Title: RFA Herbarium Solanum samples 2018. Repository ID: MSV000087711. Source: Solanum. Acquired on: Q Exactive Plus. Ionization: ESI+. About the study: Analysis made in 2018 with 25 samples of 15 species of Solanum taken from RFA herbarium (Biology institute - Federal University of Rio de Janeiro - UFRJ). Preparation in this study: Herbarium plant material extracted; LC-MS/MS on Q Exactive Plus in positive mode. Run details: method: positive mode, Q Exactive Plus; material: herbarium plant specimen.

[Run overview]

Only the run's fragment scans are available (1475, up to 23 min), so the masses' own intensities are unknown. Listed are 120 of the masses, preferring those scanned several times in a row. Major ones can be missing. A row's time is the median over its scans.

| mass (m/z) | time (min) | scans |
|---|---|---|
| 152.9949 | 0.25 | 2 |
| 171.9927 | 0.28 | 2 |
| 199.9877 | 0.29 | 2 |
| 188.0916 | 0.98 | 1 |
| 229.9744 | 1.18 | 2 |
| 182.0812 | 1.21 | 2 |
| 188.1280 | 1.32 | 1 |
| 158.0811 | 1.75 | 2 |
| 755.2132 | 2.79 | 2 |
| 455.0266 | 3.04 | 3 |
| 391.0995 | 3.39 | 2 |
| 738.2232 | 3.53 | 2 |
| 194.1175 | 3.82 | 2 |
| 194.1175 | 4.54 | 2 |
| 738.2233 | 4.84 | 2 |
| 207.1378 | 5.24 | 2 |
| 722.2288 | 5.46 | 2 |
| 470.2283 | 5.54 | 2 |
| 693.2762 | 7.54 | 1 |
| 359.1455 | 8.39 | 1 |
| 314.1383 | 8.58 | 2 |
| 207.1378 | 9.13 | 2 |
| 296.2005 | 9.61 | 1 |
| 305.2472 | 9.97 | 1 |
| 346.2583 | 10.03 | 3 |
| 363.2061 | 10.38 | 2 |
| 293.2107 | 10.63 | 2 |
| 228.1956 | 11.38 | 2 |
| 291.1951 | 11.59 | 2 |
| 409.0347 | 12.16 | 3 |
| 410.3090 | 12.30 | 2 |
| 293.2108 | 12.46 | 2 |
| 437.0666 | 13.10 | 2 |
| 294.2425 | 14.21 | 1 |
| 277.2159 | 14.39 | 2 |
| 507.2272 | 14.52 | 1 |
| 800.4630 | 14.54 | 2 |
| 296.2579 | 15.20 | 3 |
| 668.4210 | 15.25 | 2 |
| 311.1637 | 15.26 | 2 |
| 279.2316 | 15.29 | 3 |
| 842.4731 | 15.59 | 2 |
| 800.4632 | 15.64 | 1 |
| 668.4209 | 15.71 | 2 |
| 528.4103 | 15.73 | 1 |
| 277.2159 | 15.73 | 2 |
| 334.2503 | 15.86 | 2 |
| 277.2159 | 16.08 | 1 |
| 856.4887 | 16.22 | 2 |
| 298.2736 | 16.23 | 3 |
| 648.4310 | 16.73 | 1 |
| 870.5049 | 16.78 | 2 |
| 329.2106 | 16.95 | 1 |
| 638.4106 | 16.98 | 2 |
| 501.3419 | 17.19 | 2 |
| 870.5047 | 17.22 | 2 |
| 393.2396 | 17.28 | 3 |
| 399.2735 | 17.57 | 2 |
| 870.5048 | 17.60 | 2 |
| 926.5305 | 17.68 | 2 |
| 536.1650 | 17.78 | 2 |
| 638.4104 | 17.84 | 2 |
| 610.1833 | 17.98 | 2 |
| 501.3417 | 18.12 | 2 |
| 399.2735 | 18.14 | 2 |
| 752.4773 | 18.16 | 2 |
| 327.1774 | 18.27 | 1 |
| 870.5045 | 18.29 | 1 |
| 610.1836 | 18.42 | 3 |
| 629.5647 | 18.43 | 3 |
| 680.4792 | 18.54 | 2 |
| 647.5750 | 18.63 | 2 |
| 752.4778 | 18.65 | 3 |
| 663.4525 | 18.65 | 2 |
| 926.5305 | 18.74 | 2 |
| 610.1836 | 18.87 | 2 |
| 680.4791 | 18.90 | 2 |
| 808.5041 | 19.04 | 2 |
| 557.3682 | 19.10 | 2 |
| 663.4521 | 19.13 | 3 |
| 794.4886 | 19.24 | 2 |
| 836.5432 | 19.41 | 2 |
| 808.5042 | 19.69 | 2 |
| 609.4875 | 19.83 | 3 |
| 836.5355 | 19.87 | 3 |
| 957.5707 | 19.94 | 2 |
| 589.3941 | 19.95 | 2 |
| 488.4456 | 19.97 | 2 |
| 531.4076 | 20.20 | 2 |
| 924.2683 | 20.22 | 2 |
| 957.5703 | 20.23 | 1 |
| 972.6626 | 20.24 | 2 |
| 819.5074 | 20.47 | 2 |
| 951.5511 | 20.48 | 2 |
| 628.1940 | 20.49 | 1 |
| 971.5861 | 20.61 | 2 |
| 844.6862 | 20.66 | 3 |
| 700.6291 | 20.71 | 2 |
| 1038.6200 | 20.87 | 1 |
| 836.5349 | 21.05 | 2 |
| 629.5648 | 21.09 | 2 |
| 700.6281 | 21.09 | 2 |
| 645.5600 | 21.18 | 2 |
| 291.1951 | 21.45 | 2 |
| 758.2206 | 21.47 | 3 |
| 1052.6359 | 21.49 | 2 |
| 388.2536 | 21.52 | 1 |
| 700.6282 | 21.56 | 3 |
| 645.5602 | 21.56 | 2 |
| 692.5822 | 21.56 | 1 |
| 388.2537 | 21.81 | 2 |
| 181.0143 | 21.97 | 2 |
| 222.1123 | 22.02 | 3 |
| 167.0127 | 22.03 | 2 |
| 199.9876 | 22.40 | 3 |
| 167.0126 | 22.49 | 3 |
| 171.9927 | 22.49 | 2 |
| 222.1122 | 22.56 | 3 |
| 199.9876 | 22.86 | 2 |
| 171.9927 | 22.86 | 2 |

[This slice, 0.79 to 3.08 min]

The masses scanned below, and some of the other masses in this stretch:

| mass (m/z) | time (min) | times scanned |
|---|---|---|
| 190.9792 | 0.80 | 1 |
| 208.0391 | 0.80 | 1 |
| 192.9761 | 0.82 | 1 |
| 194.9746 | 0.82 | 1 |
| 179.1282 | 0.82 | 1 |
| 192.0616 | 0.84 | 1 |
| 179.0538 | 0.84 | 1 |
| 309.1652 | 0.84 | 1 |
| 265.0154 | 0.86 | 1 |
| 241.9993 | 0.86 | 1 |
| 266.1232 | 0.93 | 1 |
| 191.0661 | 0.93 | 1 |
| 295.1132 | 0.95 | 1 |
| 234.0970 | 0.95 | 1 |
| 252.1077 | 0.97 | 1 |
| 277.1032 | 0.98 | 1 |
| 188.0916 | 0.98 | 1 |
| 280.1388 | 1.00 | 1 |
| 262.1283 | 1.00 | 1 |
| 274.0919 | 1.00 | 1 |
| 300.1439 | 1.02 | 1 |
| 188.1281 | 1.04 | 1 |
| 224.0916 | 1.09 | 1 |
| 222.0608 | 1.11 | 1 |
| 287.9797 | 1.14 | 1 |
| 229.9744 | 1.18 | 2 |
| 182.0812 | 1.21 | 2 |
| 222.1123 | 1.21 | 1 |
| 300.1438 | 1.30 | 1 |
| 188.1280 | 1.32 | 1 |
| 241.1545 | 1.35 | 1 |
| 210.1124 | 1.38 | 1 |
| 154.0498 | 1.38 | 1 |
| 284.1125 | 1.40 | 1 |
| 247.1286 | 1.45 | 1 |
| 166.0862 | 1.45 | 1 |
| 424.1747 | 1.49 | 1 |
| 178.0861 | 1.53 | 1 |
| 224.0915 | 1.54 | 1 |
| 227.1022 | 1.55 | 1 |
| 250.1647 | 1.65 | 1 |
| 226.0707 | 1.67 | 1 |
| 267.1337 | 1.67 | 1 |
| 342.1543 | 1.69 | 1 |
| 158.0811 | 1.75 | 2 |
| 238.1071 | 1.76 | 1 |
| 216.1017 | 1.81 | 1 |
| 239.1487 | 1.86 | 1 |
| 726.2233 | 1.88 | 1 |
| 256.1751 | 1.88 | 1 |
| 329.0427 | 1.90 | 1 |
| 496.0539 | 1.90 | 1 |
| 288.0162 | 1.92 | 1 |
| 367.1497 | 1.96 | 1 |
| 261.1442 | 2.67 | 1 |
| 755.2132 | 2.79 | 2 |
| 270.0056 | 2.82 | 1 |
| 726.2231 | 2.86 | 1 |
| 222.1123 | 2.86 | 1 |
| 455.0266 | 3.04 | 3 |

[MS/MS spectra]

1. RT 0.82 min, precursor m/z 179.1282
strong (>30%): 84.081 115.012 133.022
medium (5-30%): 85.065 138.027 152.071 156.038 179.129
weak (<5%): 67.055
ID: Ion formula probably C9H15N4+. The call may need more than this one scan. Some main peaks are unassigned, so the spectrum may be mixed.

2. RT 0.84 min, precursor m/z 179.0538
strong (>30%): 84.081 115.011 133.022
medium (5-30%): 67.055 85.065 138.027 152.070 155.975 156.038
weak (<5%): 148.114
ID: Unassigned.

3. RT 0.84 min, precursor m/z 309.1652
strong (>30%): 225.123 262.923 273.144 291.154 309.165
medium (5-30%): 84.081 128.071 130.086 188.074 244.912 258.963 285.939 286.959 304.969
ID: Composition C12H25N2O7+; not identified further.

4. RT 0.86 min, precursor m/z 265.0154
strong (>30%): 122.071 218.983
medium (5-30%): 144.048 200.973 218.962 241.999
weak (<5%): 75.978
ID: Reads as metal adduct ion. Estimated probability 0.66.

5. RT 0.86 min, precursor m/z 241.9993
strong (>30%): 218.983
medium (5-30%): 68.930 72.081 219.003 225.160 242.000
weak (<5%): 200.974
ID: Reads as inorganic or metal-containing ion. Estimated probability 0.65.

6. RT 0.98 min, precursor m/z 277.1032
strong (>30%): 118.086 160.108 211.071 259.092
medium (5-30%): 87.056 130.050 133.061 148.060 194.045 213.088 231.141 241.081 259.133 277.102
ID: Losses from the precursor: H2O to 259.092, C5H7NO3 to 148.060. Small ions: 148.060 C5H10NO4+, 130.050 C5H8NO3+, 118.086 C5H12NO2+, 87.056 C3H7N2O+.

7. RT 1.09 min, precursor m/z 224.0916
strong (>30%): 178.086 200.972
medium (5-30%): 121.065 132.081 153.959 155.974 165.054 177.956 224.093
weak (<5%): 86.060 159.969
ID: C11H14NO4+; most likely C11H13NO4 as [M+H]+. No structure assigned. A better scan would help confirm this. Estimated probability 0.89.
Fragment ions: m/z 224.093 C11H14NO4+ precursor | m/z 178.086 C10H12NO2+ loss of CH2O2 | m/z 165.054 C9H9O3+ loss of C2H5NO | m/z 132.081 C9H10N+ loss of C2H4O4 | m/z 121.065 C8H9O+ | m/z 86.060 C4H8NO+

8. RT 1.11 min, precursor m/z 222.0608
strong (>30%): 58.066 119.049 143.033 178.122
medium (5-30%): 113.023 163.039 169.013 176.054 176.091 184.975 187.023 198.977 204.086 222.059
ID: Ion formula probably C7H12NO7+. The call may need more than this one scan.

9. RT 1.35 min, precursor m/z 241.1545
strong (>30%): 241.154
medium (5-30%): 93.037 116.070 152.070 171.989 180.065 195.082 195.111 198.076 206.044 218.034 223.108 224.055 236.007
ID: Composition C12H21N2O3+; not identified further. A better scan would help confirm this.

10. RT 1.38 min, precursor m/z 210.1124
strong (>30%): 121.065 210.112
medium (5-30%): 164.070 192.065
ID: Composition C11H16NO3+; not identified further. Estimated probability 1.00.
Fragment ions: m/z 210.112 C11H16NO3+ precursor | m/z 164.070 C9H10NO2+ loss of C2H6O | m/z 121.065 C8H9O+ loss of C3H7NO2

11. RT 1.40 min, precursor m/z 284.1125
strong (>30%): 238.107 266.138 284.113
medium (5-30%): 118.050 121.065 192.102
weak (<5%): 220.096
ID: C13H18NO6+; most likely C13H17NO6 as [M+H]+. No structure assigned. Estimated probability 1.00.
Ranked candidates for C13H17NO6 [M+H]+: O=C(O)C(Cc1ccccc1)NC(C(=O)O)C(O)CO (in silico), p=17% | O=C(O)C(Cc1ccccc1)NCC(O)C(O)C(=O)O (in silico), p=6% | none of these, p=77%
Fragment ions: m/z 284.113 C13H18NO6+ precursor | m/z 238.107 C12H16NO4+ loss of CH2O2 | m/z 220.096 C12H14NO3+ loss of CH2O2 + H2O | m/z 192.102 C11H14NO2+ loss of C2H4O4 | m/z 121.065 C8H9O+ | m/z 118.050 C4H8NO3+

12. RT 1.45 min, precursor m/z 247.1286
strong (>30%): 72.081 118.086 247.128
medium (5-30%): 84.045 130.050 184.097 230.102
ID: [M+H]+ of C10H18N2O5, probably gamma-glutamylvaline, CC(C)C(NC(=O)CCC(N)C(=O)O)C(=O)O. Estimated probability 0.70.
Ranked candidates for C10H18N2O5 [M+H]+: gamma-glutamylvaline, CC(C)C(NC(=O)CCC(N)C(=O)O)C(=O)O, p=70% | 2-amino-5-[[(1S)-1-carboxybutyl]amino]-5-oxopentanoic acid, CCCC(NC(=O)CCC(N)C(=O)O)C(=O)O, p=4% | none of these, p=26%
Fragment ions: m/z 247.128 C10H19N2O5+ precursor | m/z 230.102 C10H16NO5+ loss of NH3 | m/z 184.097 C9H14NO3+ loss of CH5NO2 | m/z 130.050 C5H8NO3+ | m/z 118.086 C5H12NO2+ | m/z 84.045 C4H6NO+ | m/z 72.081 C4H10N+ valine immonium

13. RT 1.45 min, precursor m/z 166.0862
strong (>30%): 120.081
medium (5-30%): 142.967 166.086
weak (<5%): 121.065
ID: Composition C9H12NO2+; not identified further. Estimated probability 1.00. Likely class: Carboxylic acids and derivatives.
Fragment ions: m/z 166.086 C9H12NO2+ precursor | m/z 121.065 C8H9O+ loss of CH3NO | m/z 120.081 C8H10N+ loss of CH2O2

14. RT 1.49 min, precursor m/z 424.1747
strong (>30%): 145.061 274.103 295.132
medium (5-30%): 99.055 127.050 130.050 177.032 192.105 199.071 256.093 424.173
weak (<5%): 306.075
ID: C16H30N3O8S+; most likely C16H29N3O8S as [M+H]+. No structure assigned. Estimated probability 0.91. Likely class: Carboxylic acids and derivatives.
Fragment ions: m/z 424.173 C16H30N3O8S+ precursor | m/z 306.075 C10H16N3O6S+ | m/z 295.132 C11H23N2O5S+ | m/z 274.103 C10H16N3O6+ | m/z 256.093 C10H14N3O5+ | m/z 199.071 C8H11N2O4+ | m/z 192.105 C8H18NO2S+ | m/z 145.061 C5H9N2O3+ | m/z 130.050 C5H8NO3+ | m/z 127.050 C5H7N2O2+ | m/z 99.055 C4H7N2O+

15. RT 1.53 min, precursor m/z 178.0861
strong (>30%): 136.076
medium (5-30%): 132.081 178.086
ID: Composition C10H12NO2+; not identified further. Estimated probability 1.00.
Fragment ions: m/z 178.086 C10H12NO2+ precursor | m/z 136.076 C8H10NO+ loss of C2H2O | m/z 132.081 C9H10N+ loss of CH2O2

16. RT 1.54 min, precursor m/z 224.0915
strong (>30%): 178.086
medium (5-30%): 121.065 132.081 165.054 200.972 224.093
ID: C11H14NO4+; most likely C11H13NO4 as [M+H]+. No structure assigned. Estimated probability 0.96. Likely class: Carboxylic acids and derivatives.
Ranked candidates for C11H13NO4 [M+H]+: 2-(carboxymethylamino)-3-phenylpropanoic acid, O=C(O)CNC(Cc1ccccc1)C(=O)O, p=34% | none of these, p=66%
Fragment ions: m/z 224.093 C11H14NO4+ precursor | m/z 178.086 C10H12NO2+ loss of CH2O2 | m/z 165.054 C9H9O3+ loss of C2H5NO | m/z 132.081 C9H10N+ loss of C2H4O4 | m/z 121.065 C8H9O+

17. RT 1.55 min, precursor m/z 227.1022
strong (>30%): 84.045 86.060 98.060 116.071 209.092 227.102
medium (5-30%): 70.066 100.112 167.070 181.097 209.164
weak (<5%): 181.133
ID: Composition C10H15N2O4+; not identified further. Estimated probability 1.00.
Fragment ions: m/z 227.102 C10H15N2O4+ precursor | m/z 209.092 C10H13N2O3+ loss of H2O | m/z 181.097 C9H13N2O2+ loss of CH2O2 | m/z 167.070 C9H11O3+ loss of CH4N2O | m/z 116.071 C5H10NO2+ | m/z 98.060 C5H8NO+ | m/z 86.060 C4H8NO+ | m/z 84.045 C4H6NO+ | m/z 70.066 C4H8N+

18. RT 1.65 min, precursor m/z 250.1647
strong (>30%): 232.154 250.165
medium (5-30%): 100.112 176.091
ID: C11H24NO5+; most likely C11H23NO5 as [M+H]+. No structure assigned. Estimated probability 0.99.
Ranked candidates for C11H23NO5 [M+H]+: 3,4,5,6-tetrahydroxy-2-(pentylamino)hexanal, CCCCCNC(C=O)C(O)C(O)C(O)CO, p=9% | CC(C)CCNCC1OC(O)(CO)C(O)C1O, p=4% | CC(C)CCNC(C=O)C(O)C(O)C(O)CO (in silico), p=3% | none of these, p=84%
Fragment ions: m/z 250.165 C11H24NO5+ precursor | m/z 232.154 C11H22NO4+ loss of H2O | m/z 176.091 C7H14NO4+ loss of C4H10O | m/z 100.112 C6H14N+

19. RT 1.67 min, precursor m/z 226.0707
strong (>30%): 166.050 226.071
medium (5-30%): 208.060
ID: C10H12NO5+; most likely C10H11NO5 as [M+H]+. No structure assigned. Estimated probability 0.99.
Ranked candidates for C10H11NO5 [M+H]+: O=C(O)CCNc1cc(C(=O)O)ccc1O (in silico), p=20% | none of these, p=80%
Fragment ions: m/z 226.071 C10H12NO5+ precursor | m/z 208.060 C10H10NO4+ loss of H2O | m/z 166.050 C8H8NO3+ loss of C2H4O2

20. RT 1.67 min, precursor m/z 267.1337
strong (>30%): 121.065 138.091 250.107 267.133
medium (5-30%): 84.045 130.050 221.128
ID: [M+H]+ of C13H18N2O4, probably gamma-glutamyltyramine, NC(CCC(=O)NCCc1ccc(O)cc1)C(=O)O. Estimated probability 0.72.
Ranked candidates for C13H18N2O4 [M+H]+: gamma-glutamyltyramine, NC(CCC(=O)NCCc1ccc(O)cc1)C(=O)O, p=72% | NC(=O)CCC(NCCc1ccc(O)cc1)C(=O)O, p=3% | none of these, p=25%
Fragment ions: m/z 267.133 C13H19N2O4+ precursor | m/z 250.107 C13H16NO4+ loss of NH3 | m/z 221.128 C12H17N2O2+ loss of CH2O2 | m/z 138.091 C8H12NO+ | m/z 130.050 C5H8NO3+ | m/z 121.065 C8H9O+ | m/z 84.045 C4H6NO+

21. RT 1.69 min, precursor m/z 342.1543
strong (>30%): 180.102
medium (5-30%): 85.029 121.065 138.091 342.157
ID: Composition C16H24NO7+; not identified further. Estimated probability 1.00.
Fragment ions: m/z 342.157 C16H24NO7+ precursor | m/z 180.102 C10H14NO2+ | m/z 138.091 C8H12NO+ | m/z 121.065 C8H9O+ | m/z 85.029 C4H5O2+

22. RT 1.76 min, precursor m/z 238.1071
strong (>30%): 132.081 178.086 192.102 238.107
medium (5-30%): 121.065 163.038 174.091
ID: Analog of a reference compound (O=C(O)C(Cc1ccccc1)NCC(O)CO); mass difference -2.0157, -H2. So [M+H]+ of C12H15NO4. Likely change: two fewer hydrogens (one more ring or double bond). Treat the relationship as a lead only.
Fragment ions: m/z 238.107 C12H16NO4+ precursor | m/z 192.102 C11H14NO2+ loss of CH2O2 | m/z 178.086 C10H12NO2+ loss of C2H4O2 | m/z 174.091 C11H12NO+ loss of CH2O2 + H2O | m/z 132.081 C9H10N+

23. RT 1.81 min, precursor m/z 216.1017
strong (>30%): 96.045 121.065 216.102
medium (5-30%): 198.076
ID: C13H14NO2+; most likely C13H13NO2 as [M+H]+. No structure assigned. Estimated probability 0.77.
Ranked candidates for C13H14NO2 [M]+: Oc1ccc(CC[n+]2cccc(O)c2)cc1 (in silico), p=19% | none of these, p=81%
Fragment ions: m/z 216.102 C13H14NO2+ precursor | m/z 121.065 C8H9O+ loss of C5H5NO | m/z 96.045 C5H6NO+

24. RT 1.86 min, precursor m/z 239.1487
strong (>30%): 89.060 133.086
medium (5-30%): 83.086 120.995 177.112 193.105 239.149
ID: Composition C10H23O6+; not identified further. Estimated probability 1.00. Likely class: Organooxygen compounds.
Fragment ions: m/z 239.149 C10H23O6+ precursor | m/z 177.112 C8H17O4+ loss of C2H6O2 | m/z 133.086 C6H13O3+ | m/z 89.060 C4H9O2+ | m/z 83.086 C6H11+

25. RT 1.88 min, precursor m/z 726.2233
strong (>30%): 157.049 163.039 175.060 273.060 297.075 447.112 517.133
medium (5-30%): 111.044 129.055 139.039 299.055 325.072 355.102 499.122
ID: C32H40NO18+; most likely C32H36O18 as [M+NH4]+. No structure assigned. Estimated probability 0.97.
Fragment ions: m/z 517.133 C25H25O12+ | m/z 499.122 C25H23O11+ | m/z 447.112 C18H23O13+ | m/z 355.102 C16H19O9+ | m/z 299.055 C16H11O6+ | m/z 297.075 C17H13O5+ | m/z 273.060 C11H13O8+ | m/z 175.060 C7H11O5+ | m/z 163.039 C9H7O3+ | m/z 157.049 C7H9O4+ | m/z 139.039 C7H7O3+ | m/z 129.055 C6H9O3+ | m/z 111.044 C6H7O2+

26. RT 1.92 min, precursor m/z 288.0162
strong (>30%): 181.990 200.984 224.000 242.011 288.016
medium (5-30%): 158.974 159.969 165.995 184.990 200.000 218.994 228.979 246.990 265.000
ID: Likely iron adduct ion: FeC9H14NO6+. Estimated probability 0.83.

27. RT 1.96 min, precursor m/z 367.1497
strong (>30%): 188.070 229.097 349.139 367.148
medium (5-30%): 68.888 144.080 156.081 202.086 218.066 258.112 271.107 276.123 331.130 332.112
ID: Likely 1-beta-D-Glucopyranosyl-L-tryptophan, NC(Cc1cn(C2OC(CO)C(O)C(O)C2O)c2ccccc12)C(=O)O or a close isomer (C17H22N2O7, [M+H]+). Estimated probability 0.83.
Fragment ions: m/z 367.148 C17H23N2O7+ precursor | m/z 349.139 C17H21N2O6+ loss of H2O | m/z 332.112 C17H18NO6+ loss of H2O + NH3 | m/z 276.123 C15H18NO4+ loss of C2H5NO3 | m/z 271.107 C15H15N2O3+ | m/z 258.112 C15H16NO3+ | m/z 229.097 C13H13N2O2+ | m/z 218.066 C8H12NO6+ | m/z 202.086 C12H12NO2+ | m/z 188.070 C11H10NO2+ | m/z 156.081 C11H10N+ | m/z 144.080 C10H10N+

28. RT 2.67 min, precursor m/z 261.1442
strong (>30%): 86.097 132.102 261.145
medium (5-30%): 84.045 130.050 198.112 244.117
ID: C11H20N2O5, seen as [M+H]+. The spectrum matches gamma-Glutamylleucine, CC(C)CC(N=C(O)CCC(N)C(=O)O)C(=O)O (MSI level 2). Stereochemistry is not determined.
Fragment ions: m/z 261.145 C11H21N2O5+ precursor | m/z 244.117 C11H18NO5+ loss of NH3 | m/z 198.112 C10H16NO3+ loss of CH5NO2 | m/z 132.102 C6H14NO2+ | m/z 130.050 C5H8NO3+ | m/z 86.097 C5H12N+ | m/z 84.045 C4H6NO+

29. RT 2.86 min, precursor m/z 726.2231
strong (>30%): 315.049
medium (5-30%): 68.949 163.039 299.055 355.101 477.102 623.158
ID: C32H40NO18+; most likely C32H36O18 as [M+NH4]+. No structure assigned. A better scan would help confirm this. Estimated probability 0.87.
Ranked candidates for C32H36O18 [M+NH4]+: O=C(OC1CC(O)(C(=O)O)CC(O)C1O)C1C(C(=O)OC2CC(O)(C(=O)O)CC(O)C2O)C(c2ccc(O)c(O)c2)C1c1ccc(O)c(O)c1, p=15% | none of these, p=85%
Fragment ions: m/z 477.102 C22H21O12+ | m/z 315.049 C16H11O7+ | m/z 299.055 C16H11O6+ | m/z 163.039 C9H7O3+

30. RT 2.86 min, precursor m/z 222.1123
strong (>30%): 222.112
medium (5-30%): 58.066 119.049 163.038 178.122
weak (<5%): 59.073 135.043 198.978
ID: Composition C12H16NO3+; not identified further. Estimated probability 1.00.
Ranked candidates for C12H16NO3 [M]+: C[N+](C)(C)CC(=O)c1ccc(C(=O)O)cc1 (in silico), p=9% | C[N+](C)(C)C(C(=O)O)C(=O)c1ccccc1 (in silico), p=7% | none of these, p=84%
Fragment ions: m/z 222.112 C12H16NO3+ precursor | m/z 178.122 C11H16NO+ loss of CO2 | m/z 163.038 C9H7O3+ loss of C3H9N | m/z 135.043 C8H7O2+ loss of C4H9NO | m/z 119.049 C8H7O+ | m/z 58.066 C3H8N+

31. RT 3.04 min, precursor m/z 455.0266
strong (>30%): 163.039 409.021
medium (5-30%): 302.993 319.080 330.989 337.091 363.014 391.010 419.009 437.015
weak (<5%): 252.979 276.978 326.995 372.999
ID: Losses from the precursor: CH2O2 to 409.021, CH2O2 + H2O to 391.010. Tentative formulas, best first: C12H16N4O11PS+, score 0.16.

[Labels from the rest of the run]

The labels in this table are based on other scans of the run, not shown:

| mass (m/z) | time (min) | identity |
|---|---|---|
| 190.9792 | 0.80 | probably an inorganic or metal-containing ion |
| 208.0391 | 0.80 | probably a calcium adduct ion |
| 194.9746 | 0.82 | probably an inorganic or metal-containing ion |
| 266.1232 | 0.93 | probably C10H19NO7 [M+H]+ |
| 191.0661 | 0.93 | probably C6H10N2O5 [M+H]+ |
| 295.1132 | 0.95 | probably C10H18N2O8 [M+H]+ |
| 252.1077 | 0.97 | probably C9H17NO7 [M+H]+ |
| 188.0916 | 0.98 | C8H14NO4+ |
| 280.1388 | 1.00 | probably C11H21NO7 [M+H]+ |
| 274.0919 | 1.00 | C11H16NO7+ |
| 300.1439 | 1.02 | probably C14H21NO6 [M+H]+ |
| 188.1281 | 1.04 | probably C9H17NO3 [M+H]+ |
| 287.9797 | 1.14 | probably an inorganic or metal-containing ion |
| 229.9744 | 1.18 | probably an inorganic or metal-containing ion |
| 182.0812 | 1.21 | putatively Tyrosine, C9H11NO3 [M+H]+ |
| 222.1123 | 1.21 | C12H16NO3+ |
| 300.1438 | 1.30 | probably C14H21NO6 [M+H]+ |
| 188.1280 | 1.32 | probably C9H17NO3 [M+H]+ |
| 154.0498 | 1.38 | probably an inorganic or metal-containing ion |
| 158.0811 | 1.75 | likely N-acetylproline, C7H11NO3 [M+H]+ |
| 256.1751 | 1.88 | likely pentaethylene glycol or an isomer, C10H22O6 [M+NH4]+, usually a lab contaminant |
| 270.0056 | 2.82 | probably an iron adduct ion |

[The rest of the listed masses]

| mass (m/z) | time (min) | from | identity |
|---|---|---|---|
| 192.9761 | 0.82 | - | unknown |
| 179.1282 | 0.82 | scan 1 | tentatively C9H15N4+ (the spectrum may be mixed) |
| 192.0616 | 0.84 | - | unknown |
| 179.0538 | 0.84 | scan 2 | unknown |
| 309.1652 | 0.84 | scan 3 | probably C12H25N2O7+ |
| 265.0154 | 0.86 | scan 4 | probably a metal adduct ion |
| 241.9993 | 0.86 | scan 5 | probably an inorganic or metal-containing ion |
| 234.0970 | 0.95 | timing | probably [M+H-H2O]+ of the molecule that gives 252.1077 (C9H17NO7) |
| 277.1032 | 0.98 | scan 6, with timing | probably [M+H-H2O]+ of the molecule that gives 295.1132 (C10H18N2O8) |
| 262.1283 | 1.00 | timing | probably [M+H-H2O]+ of the molecule that gives 280.1388 (C11H21NO7) |
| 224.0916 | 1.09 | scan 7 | probably C11H13NO4 [M+H]+ |
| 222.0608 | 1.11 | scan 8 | tentatively C7H12NO7+ |
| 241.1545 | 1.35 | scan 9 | probably C12H21N2O3+ |
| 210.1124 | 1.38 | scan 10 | C11H16NO3+ |
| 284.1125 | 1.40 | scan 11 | probably C13H17NO6 [M+H]+ |
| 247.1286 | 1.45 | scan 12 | likely gamma-glutamylvaline, C10H18N2O5 [M+H]+ |
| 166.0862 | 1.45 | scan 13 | C9H12NO2+ |
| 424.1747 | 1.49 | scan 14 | probably C16H29N3O8S [M+H]+ |
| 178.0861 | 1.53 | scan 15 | C10H12NO2+ |
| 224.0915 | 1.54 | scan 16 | probably C11H13NO4 [M+H]+ |
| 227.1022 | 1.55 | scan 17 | C10H15N2O4+ |
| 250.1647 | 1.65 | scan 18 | probably C11H23NO5 [M+H]+ |
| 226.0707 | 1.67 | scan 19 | probably C10H11NO5 [M+H]+ |
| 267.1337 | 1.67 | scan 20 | likely gamma-glutamyltyramine, C13H18N2O4 [M+H]+ |
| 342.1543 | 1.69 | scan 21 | C16H24NO7+ |
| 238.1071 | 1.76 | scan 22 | probably C12H15NO4 [M+H]+ |
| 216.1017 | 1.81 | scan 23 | probably C13H13NO2 [M+H]+ |
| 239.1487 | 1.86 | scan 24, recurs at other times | C10H23O6+ (perhaps background, or a peak's tail) |
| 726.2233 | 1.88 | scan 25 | probably C32H36O18 [M+NH4]+ |
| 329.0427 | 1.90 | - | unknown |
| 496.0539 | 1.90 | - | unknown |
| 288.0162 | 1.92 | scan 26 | probably an iron adduct ion |
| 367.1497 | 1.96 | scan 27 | likely 1-beta-D-Glucopyranosyl-L-tryptophan or an isomer, C17H22N2O7 [M+H]+ |
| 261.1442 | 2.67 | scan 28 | putatively gamma-Glutamylleucine or an isomer, C11H20N2O5 [M+H]+ |
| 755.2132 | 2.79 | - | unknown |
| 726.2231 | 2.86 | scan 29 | probably C32H36O18 [M+NH4]+ |
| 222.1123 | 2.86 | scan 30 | C12H16NO3+ |
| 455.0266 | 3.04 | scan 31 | unknown |

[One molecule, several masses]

- At 0.95 min, 2 masses probably come from one molecule, C10H18N2O8: 295.1132 [M+H]+ and 277.1032 [M+H-H2O]+.
- At 0.97 min, 2 masses probably come from one molecule, C9H17NO7: 252.1077 [M+H]+ and 234.0970 [M+H-H2O]+.
- At 1.00 min, 2 masses probably come from one molecule, C11H21NO7: 280.1388 [M+H]+ and 262.1283 [M+H-H2O]+.